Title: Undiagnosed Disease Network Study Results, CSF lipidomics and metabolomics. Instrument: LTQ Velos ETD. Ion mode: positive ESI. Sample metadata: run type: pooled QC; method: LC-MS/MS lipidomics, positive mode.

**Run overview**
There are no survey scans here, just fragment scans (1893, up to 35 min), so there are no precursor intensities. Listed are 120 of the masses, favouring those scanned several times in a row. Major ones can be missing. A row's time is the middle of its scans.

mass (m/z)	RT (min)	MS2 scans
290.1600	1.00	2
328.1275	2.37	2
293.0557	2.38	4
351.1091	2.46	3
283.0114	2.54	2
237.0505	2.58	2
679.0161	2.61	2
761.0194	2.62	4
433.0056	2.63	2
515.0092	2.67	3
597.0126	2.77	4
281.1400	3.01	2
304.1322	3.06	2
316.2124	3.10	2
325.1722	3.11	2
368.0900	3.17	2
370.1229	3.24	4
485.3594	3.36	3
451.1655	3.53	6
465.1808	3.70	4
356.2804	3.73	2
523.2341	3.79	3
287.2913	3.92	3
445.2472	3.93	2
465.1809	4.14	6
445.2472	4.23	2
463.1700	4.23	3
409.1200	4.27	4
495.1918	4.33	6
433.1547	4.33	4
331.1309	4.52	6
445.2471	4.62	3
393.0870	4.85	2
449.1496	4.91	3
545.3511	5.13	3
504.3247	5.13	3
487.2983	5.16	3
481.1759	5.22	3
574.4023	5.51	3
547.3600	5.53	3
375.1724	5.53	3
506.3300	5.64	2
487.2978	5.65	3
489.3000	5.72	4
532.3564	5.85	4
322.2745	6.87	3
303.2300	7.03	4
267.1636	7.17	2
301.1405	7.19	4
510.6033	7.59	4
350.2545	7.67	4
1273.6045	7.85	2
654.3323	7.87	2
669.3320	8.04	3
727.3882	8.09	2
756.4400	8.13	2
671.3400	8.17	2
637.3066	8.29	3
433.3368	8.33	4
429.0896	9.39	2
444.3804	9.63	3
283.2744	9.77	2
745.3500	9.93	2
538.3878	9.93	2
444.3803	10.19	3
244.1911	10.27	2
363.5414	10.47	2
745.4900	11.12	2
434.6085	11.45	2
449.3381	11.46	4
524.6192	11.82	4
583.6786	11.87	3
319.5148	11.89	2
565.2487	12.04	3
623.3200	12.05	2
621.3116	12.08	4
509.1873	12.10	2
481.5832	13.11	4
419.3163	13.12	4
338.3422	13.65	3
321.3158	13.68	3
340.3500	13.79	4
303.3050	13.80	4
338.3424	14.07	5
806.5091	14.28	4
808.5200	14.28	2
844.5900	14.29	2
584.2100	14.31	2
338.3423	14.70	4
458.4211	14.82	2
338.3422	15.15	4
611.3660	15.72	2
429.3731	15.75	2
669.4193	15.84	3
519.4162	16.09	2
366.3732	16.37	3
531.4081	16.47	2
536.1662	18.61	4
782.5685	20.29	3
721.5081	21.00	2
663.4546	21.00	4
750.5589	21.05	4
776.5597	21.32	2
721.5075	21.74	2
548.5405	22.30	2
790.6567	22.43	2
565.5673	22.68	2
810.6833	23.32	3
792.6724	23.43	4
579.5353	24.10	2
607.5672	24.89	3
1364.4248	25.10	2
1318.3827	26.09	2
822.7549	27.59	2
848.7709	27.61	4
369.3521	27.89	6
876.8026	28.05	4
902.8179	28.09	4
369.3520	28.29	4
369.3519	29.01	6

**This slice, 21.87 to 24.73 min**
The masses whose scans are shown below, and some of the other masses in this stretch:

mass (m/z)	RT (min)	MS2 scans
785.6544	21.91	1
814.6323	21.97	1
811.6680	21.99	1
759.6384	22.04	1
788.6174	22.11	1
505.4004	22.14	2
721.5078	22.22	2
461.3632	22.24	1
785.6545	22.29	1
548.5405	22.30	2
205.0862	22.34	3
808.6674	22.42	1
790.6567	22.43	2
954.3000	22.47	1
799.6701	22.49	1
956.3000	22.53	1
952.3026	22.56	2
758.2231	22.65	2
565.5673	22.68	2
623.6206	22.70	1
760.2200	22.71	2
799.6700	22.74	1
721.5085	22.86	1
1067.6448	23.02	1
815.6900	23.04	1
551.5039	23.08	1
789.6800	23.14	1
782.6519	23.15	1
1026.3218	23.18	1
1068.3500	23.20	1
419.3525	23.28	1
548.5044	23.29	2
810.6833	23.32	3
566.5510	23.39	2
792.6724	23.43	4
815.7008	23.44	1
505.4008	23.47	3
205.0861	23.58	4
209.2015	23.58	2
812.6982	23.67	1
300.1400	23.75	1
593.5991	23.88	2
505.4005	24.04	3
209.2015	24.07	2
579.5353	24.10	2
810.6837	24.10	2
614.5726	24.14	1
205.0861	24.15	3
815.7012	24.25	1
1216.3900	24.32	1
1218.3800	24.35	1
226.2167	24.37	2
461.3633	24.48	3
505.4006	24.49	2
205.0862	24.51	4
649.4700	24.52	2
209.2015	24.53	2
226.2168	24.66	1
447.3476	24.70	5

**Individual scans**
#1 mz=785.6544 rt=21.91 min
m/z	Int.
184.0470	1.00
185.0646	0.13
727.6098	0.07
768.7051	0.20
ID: Best ion formula, uncertain: C45H90N2O6P+.

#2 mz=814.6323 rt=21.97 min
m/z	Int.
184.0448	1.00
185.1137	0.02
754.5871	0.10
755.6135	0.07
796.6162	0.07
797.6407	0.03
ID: Ion formula C46H89NO8P+; adduct and structure open. This scan alone may not settle the call.

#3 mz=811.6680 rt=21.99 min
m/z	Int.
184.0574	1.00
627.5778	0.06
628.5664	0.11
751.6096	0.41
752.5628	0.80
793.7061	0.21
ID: Best ion formula, uncertain: C47H92N2O6P+. This scan alone may not settle the call. Much of the strong signal is not assigned to this ion.

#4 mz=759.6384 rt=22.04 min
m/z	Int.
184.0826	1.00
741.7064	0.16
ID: Best ion formula, uncertain: C43H88N2O6P+. This scan alone may not settle the call.

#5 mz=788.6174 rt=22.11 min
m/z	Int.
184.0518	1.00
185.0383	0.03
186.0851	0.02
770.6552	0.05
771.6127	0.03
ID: C44H87NO8P+; most likely C44H86NO8P as [M+H]+. No structure assigned. (p = 0.80)

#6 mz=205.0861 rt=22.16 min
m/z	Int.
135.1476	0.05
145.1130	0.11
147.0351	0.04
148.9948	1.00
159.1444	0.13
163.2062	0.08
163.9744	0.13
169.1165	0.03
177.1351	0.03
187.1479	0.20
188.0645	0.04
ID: Best ion formula, uncertain: C12H13O3+. This scan alone may not settle the call. Much of the strong signal is not assigned to this ion.

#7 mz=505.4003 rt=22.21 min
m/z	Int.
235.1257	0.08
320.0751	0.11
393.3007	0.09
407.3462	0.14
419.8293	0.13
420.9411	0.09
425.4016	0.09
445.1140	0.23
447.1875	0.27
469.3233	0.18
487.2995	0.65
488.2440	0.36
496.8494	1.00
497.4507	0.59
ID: Best ion formula, uncertain: C30H53N2O4+. This scan alone may not settle the call. Much of the strong signal is not assigned to this ion.

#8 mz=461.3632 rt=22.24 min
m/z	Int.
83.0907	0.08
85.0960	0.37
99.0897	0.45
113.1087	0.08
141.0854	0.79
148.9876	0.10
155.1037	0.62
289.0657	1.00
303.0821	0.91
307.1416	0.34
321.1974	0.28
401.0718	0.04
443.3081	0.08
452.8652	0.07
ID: Best ion formula, uncertain: C29H49O4+. This scan alone may not settle the call. Much of the strong signal is not assigned to this ion.

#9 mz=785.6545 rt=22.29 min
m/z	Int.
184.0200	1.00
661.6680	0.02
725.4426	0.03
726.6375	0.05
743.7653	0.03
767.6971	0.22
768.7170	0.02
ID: Best ion formula, uncertain: C45H90N2O6P+. This scan alone may not settle the call.

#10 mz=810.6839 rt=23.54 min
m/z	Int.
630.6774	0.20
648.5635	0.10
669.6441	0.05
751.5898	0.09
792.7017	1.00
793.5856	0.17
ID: Best ion formula, uncertain: C48H92NO8+. This scan alone may not settle the call. Much of the strong signal is not assigned to this ion.

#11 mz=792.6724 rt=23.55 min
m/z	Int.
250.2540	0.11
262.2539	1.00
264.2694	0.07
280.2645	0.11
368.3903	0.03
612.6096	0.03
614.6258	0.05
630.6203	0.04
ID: Tentatively the lipid HexCer 42:2;O2 (C48H91NO8, [M+H-H2O]+). (p = 0.61).
Fragment ions: 250.2540 = C17H32N+; 262.2539 = C18H32N+; 264.2694 = C18H34N+; 280.2645 = C18H34NO+; 614.6258 = C42H80NO+

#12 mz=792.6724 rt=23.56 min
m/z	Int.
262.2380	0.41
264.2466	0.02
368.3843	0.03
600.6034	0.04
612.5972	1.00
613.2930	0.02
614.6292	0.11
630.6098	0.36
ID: Ion formula C48H90NO7+; adduct and structure open. This scan alone may not settle the call.

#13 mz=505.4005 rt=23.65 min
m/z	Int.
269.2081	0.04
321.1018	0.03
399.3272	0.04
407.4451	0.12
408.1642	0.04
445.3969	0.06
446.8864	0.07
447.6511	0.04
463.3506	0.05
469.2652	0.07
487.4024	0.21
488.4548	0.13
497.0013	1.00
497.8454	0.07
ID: Best ion formula, uncertain: C30H53N2O4+. This scan alone may not settle the call. Much of the strong signal is not assigned to this ion.

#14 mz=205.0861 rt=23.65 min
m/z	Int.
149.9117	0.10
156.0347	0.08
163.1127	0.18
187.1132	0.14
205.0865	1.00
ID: Best ion formula, uncertain: C12H13O3+.

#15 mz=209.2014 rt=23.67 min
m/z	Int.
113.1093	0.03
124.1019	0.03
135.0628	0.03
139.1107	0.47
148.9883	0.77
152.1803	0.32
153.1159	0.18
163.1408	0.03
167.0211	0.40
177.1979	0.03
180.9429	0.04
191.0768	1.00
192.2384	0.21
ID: Ion formula C13H25N2+; adduct and structure open. This scan alone may not settle the call. Much of the strong signal is not assigned to this ion.

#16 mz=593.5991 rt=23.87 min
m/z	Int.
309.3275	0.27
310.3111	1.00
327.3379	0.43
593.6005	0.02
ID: [M+H]+ of C38H76N2O2; probably CCCCCCCCCCCCCCCCCC(=O)NCCNC(=O)CCCCCCCCCCCCCCCCC or a near isomer. (p = 0.75).
Fragment ions: 309.3275 = C20H41N2+; 310.3111 = C20H40NO+; 327.3379 = C20H43N2O+; 593.6005 = C38H77N2O2+ precursor

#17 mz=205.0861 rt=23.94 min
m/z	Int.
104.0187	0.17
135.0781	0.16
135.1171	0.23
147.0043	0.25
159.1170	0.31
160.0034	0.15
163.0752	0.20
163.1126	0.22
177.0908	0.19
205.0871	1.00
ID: Ion formula C12H13O3+; adduct and structure open. This scan alone may not settle the call.

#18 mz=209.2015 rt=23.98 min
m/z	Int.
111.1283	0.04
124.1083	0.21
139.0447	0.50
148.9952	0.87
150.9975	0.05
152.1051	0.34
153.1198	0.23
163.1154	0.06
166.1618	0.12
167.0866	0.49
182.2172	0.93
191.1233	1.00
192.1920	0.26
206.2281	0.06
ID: Ion formula C13H25N2+; adduct and structure open. This scan alone may not settle the call. Much of the strong signal is not assigned to this ion.

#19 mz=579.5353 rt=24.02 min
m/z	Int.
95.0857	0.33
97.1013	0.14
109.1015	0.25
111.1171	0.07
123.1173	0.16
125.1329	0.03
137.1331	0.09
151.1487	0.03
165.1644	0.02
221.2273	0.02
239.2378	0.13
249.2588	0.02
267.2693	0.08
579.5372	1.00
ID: Best ion formula, uncertain: C37H71O4+.
Fragment ions: 95.0857 = C7H11+; 97.1013 = C7H13+; 109.1015 = C8H13+; 111.1171 = C8H15+; 123.1173 = C9H15+; 125.1329 = C9H17+; 137.1331 = C10H17+; 151.1487 = C11H19+; 165.1644 = C12H21+; 221.2273 = C16H29+; 239.2378 = C16H31O+; 249.2588 = C18H33+; 267.2693 = C18H35O+; 579.5372 = C37H71O4+ precursor

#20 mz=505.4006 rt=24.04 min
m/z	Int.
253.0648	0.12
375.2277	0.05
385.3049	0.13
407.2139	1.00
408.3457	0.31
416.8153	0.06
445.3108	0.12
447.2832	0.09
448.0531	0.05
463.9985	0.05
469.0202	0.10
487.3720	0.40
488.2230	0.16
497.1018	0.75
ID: Best ion formula, uncertain: C30H53N2O4+. This scan alone may not settle the call. Much of the strong signal is not assigned to this ion.

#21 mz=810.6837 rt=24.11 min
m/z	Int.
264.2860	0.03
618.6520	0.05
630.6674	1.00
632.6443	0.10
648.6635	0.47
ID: Probably HexCer 42:1;O3, C48H93NO9, as [M+H-H2O]+. (p = 0.74)

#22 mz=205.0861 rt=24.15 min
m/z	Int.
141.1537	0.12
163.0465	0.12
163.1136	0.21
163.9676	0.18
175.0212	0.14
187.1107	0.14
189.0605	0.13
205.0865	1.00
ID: Ion formula C12H13O3+; adduct and structure open. This scan alone may not settle the call.

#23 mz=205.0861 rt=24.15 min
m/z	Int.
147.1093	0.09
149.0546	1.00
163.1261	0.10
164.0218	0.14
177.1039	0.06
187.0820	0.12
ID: Ion formula C12H13O3+; adduct and structure open. This scan alone may not settle the call. Much of the strong signal is not assigned to this ion.

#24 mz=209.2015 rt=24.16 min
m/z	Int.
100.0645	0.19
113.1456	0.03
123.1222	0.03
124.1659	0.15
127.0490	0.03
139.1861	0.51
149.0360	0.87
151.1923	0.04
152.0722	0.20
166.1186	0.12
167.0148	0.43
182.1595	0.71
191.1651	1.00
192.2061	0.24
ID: Ion formula C13H25N2+; adduct and structure open. This scan alone may not settle the call. Much of the strong signal is not assigned to this ion.

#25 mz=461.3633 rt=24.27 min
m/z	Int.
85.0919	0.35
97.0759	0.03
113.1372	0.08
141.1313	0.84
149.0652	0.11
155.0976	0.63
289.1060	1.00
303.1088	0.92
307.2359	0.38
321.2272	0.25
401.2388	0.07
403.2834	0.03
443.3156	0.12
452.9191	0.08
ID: Ion formula C29H49O4+; adduct and structure open. This scan alone may not settle the call. Much of the strong signal is not assigned to this ion.

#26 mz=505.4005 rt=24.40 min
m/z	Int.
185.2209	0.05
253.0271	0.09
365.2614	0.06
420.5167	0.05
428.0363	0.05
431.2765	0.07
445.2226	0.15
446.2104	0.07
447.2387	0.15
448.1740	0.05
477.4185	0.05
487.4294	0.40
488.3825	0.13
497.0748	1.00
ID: Best ion formula, uncertain: C30H53N2O4+. This scan alone may not settle the call. Much of the strong signal is not assigned to this ion.

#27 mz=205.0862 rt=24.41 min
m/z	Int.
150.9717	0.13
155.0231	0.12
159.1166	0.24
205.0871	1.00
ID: Best ion formula, uncertain: C12H13O3+. This scan alone may not settle the call.

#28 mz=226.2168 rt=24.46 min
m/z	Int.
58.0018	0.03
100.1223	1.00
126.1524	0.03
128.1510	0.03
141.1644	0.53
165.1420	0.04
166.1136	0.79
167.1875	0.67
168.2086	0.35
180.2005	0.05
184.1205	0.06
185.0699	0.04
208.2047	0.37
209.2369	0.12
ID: Best ion formula, uncertain: C14H28NO+. This scan alone may not settle the call. Much of the strong signal is not assigned to this ion.

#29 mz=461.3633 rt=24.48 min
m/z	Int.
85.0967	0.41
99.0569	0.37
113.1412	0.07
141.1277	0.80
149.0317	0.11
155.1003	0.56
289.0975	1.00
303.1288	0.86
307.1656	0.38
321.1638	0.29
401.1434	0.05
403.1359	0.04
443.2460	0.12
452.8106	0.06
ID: Ion formula C29H49O4+; adduct and structure open. This scan alone may not settle the call. Much of the strong signal is not assigned to this ion.

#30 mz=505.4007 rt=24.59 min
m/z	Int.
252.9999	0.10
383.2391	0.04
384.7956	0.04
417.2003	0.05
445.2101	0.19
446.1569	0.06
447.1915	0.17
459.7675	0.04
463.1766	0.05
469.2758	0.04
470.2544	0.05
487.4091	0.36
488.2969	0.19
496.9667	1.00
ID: Best ion formula, uncertain: C30H53N2O4+. This scan alone may not settle the call. Much of the strong signal is not assigned to this ion.

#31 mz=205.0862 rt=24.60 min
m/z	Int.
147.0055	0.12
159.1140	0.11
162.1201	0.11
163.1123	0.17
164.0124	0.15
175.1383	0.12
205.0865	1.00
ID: Best ion formula, uncertain: C12H13O3+. This scan alone may not settle the call.

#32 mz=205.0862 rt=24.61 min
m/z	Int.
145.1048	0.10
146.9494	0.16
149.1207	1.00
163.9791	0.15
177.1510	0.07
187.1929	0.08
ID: Ion formula C12H13O3+; adduct and structure open. This scan alone may not settle the call. Much of the strong signal is not assigned to this ion.

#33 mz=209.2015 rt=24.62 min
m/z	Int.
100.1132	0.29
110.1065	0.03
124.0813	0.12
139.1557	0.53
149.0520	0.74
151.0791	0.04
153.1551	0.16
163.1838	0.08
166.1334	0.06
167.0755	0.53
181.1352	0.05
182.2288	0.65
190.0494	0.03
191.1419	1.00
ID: Ion formula C13H25N2+; adduct and structure open. This scan alone may not settle the call. Much of the strong signal is not assigned to this ion.

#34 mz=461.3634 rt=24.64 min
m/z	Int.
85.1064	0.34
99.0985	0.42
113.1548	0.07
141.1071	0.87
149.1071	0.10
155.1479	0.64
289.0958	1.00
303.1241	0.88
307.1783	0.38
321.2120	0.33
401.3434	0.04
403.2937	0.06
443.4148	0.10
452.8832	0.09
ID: Ion formula C29H49O4+; adduct and structure open. This scan alone may not settle the call. Much of the strong signal is not assigned to this ion.

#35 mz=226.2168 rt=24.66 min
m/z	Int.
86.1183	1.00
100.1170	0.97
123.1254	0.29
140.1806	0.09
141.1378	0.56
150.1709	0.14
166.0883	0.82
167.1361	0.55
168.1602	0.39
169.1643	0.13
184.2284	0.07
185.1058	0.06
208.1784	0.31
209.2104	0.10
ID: Best ion formula, uncertain: C14H28NO+. This scan alone may not settle the call. Much of the strong signal is not assigned to this ion.

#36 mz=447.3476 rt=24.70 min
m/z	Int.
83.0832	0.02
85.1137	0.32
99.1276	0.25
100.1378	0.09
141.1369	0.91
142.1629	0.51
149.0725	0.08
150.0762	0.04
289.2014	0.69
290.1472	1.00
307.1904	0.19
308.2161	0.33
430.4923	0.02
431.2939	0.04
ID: Best ion formula, uncertain: C28H47O4+. This scan alone may not settle the call. Much of the strong signal is not assigned to this ion.

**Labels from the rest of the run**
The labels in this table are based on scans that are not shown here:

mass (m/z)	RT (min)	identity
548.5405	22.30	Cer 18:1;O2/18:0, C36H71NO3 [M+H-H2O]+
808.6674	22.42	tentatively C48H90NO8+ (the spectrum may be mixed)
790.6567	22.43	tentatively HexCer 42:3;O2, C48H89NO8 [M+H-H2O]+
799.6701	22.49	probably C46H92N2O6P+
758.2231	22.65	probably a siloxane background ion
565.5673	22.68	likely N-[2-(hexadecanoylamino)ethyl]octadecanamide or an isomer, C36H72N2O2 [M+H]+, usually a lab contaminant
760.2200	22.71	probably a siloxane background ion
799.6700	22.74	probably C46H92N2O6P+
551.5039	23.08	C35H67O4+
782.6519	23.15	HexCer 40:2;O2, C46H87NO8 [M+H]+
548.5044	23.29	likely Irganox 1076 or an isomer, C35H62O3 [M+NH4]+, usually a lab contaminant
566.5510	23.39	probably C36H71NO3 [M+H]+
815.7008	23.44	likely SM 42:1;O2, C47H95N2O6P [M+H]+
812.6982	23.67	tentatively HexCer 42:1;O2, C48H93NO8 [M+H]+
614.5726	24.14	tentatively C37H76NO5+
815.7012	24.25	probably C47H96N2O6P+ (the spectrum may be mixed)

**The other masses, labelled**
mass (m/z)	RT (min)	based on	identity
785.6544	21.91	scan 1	tentatively C45H90N2O6P+
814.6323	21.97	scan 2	probably C46H89NO8P+
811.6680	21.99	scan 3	tentatively C47H92N2O6P+ (the spectrum may be mixed)
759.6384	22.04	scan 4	tentatively C43H88N2O6P+
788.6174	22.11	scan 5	probably C44H86NO8P [M+H]+
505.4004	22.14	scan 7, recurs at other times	tentatively C30H53N2O4+ (the spectrum may be mixed) (perhaps background, or a peak's tail)
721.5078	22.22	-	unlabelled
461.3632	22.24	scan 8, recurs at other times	tentatively C29H49O4+ (the spectrum may be mixed) (perhaps background, or a peak's tail)
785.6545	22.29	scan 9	tentatively C45H90N2O6P+
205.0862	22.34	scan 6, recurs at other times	tentatively C12H13O3+ (the spectrum may be mixed) (perhaps background, or a peak's tail)
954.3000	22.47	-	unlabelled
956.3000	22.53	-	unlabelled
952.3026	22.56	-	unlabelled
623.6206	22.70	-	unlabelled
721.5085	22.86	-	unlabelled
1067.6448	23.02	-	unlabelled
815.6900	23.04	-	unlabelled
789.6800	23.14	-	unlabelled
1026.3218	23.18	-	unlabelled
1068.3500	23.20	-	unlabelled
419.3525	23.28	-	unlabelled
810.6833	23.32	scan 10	tentatively C48H92NO8+ (the spectrum may be mixed)
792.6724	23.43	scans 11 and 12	tentatively HexCer 42:2;O2, C48H91NO8 [M+H-H2O]+
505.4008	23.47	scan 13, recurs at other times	tentatively C30H53N2O4+ (the spectrum may be mixed) (perhaps background, or a peak's tail)
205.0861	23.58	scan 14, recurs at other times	tentatively C12H13O3+ (perhaps background, or a peak's tail)
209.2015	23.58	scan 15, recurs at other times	probably C13H25N2+ (the spectrum may be mixed) (perhaps background, or a peak's tail)
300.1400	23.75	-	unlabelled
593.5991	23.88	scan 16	likely CCCCCCCCCCCCCCCCCC(=O)NCCNC(=O)CCCCCCCCCCCCCCCCC or an isomer, C38H76N2O2 [M+H]+, usually a lab contaminant
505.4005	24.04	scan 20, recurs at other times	tentatively C30H53N2O4+ (the spectrum may be mixed) (perhaps background, or a peak's tail)
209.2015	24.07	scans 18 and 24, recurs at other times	probably C13H25N2+ (the spectrum may be mixed) (perhaps background, or a peak's tail)
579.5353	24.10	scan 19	tentatively C37H71O4+
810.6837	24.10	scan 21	likely HexCer 42:1;O3, C48H93NO9 [M+H-H2O]+
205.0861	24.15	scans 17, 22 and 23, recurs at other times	probably C12H13O3+ (perhaps background, or a peak's tail)
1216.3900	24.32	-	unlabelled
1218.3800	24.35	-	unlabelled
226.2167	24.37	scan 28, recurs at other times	tentatively C14H28NO+ (the spectrum may be mixed) (perhaps background, or a peak's tail)
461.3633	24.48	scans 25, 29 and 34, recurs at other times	probably C29H49O4+ (the spectrum may be mixed) (perhaps background, or a peak's tail)
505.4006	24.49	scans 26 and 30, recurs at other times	tentatively C30H53N2O4+ (the spectrum may be mixed) (perhaps background, or a peak's tail)
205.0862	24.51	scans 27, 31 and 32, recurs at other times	tentatively C12H13O3+ (perhaps background, or a peak's tail)
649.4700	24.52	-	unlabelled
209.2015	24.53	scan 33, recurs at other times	probably C13H25N2+ (the spectrum may be mixed) (perhaps background, or a peak's tail)
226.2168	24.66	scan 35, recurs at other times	tentatively C14H28NO+ (the spectrum may be mixed) (perhaps background, or a peak's tail)
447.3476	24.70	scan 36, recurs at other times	tentatively C28H47O4+ (the spectrum may be mixed) (perhaps background, or a peak's tail)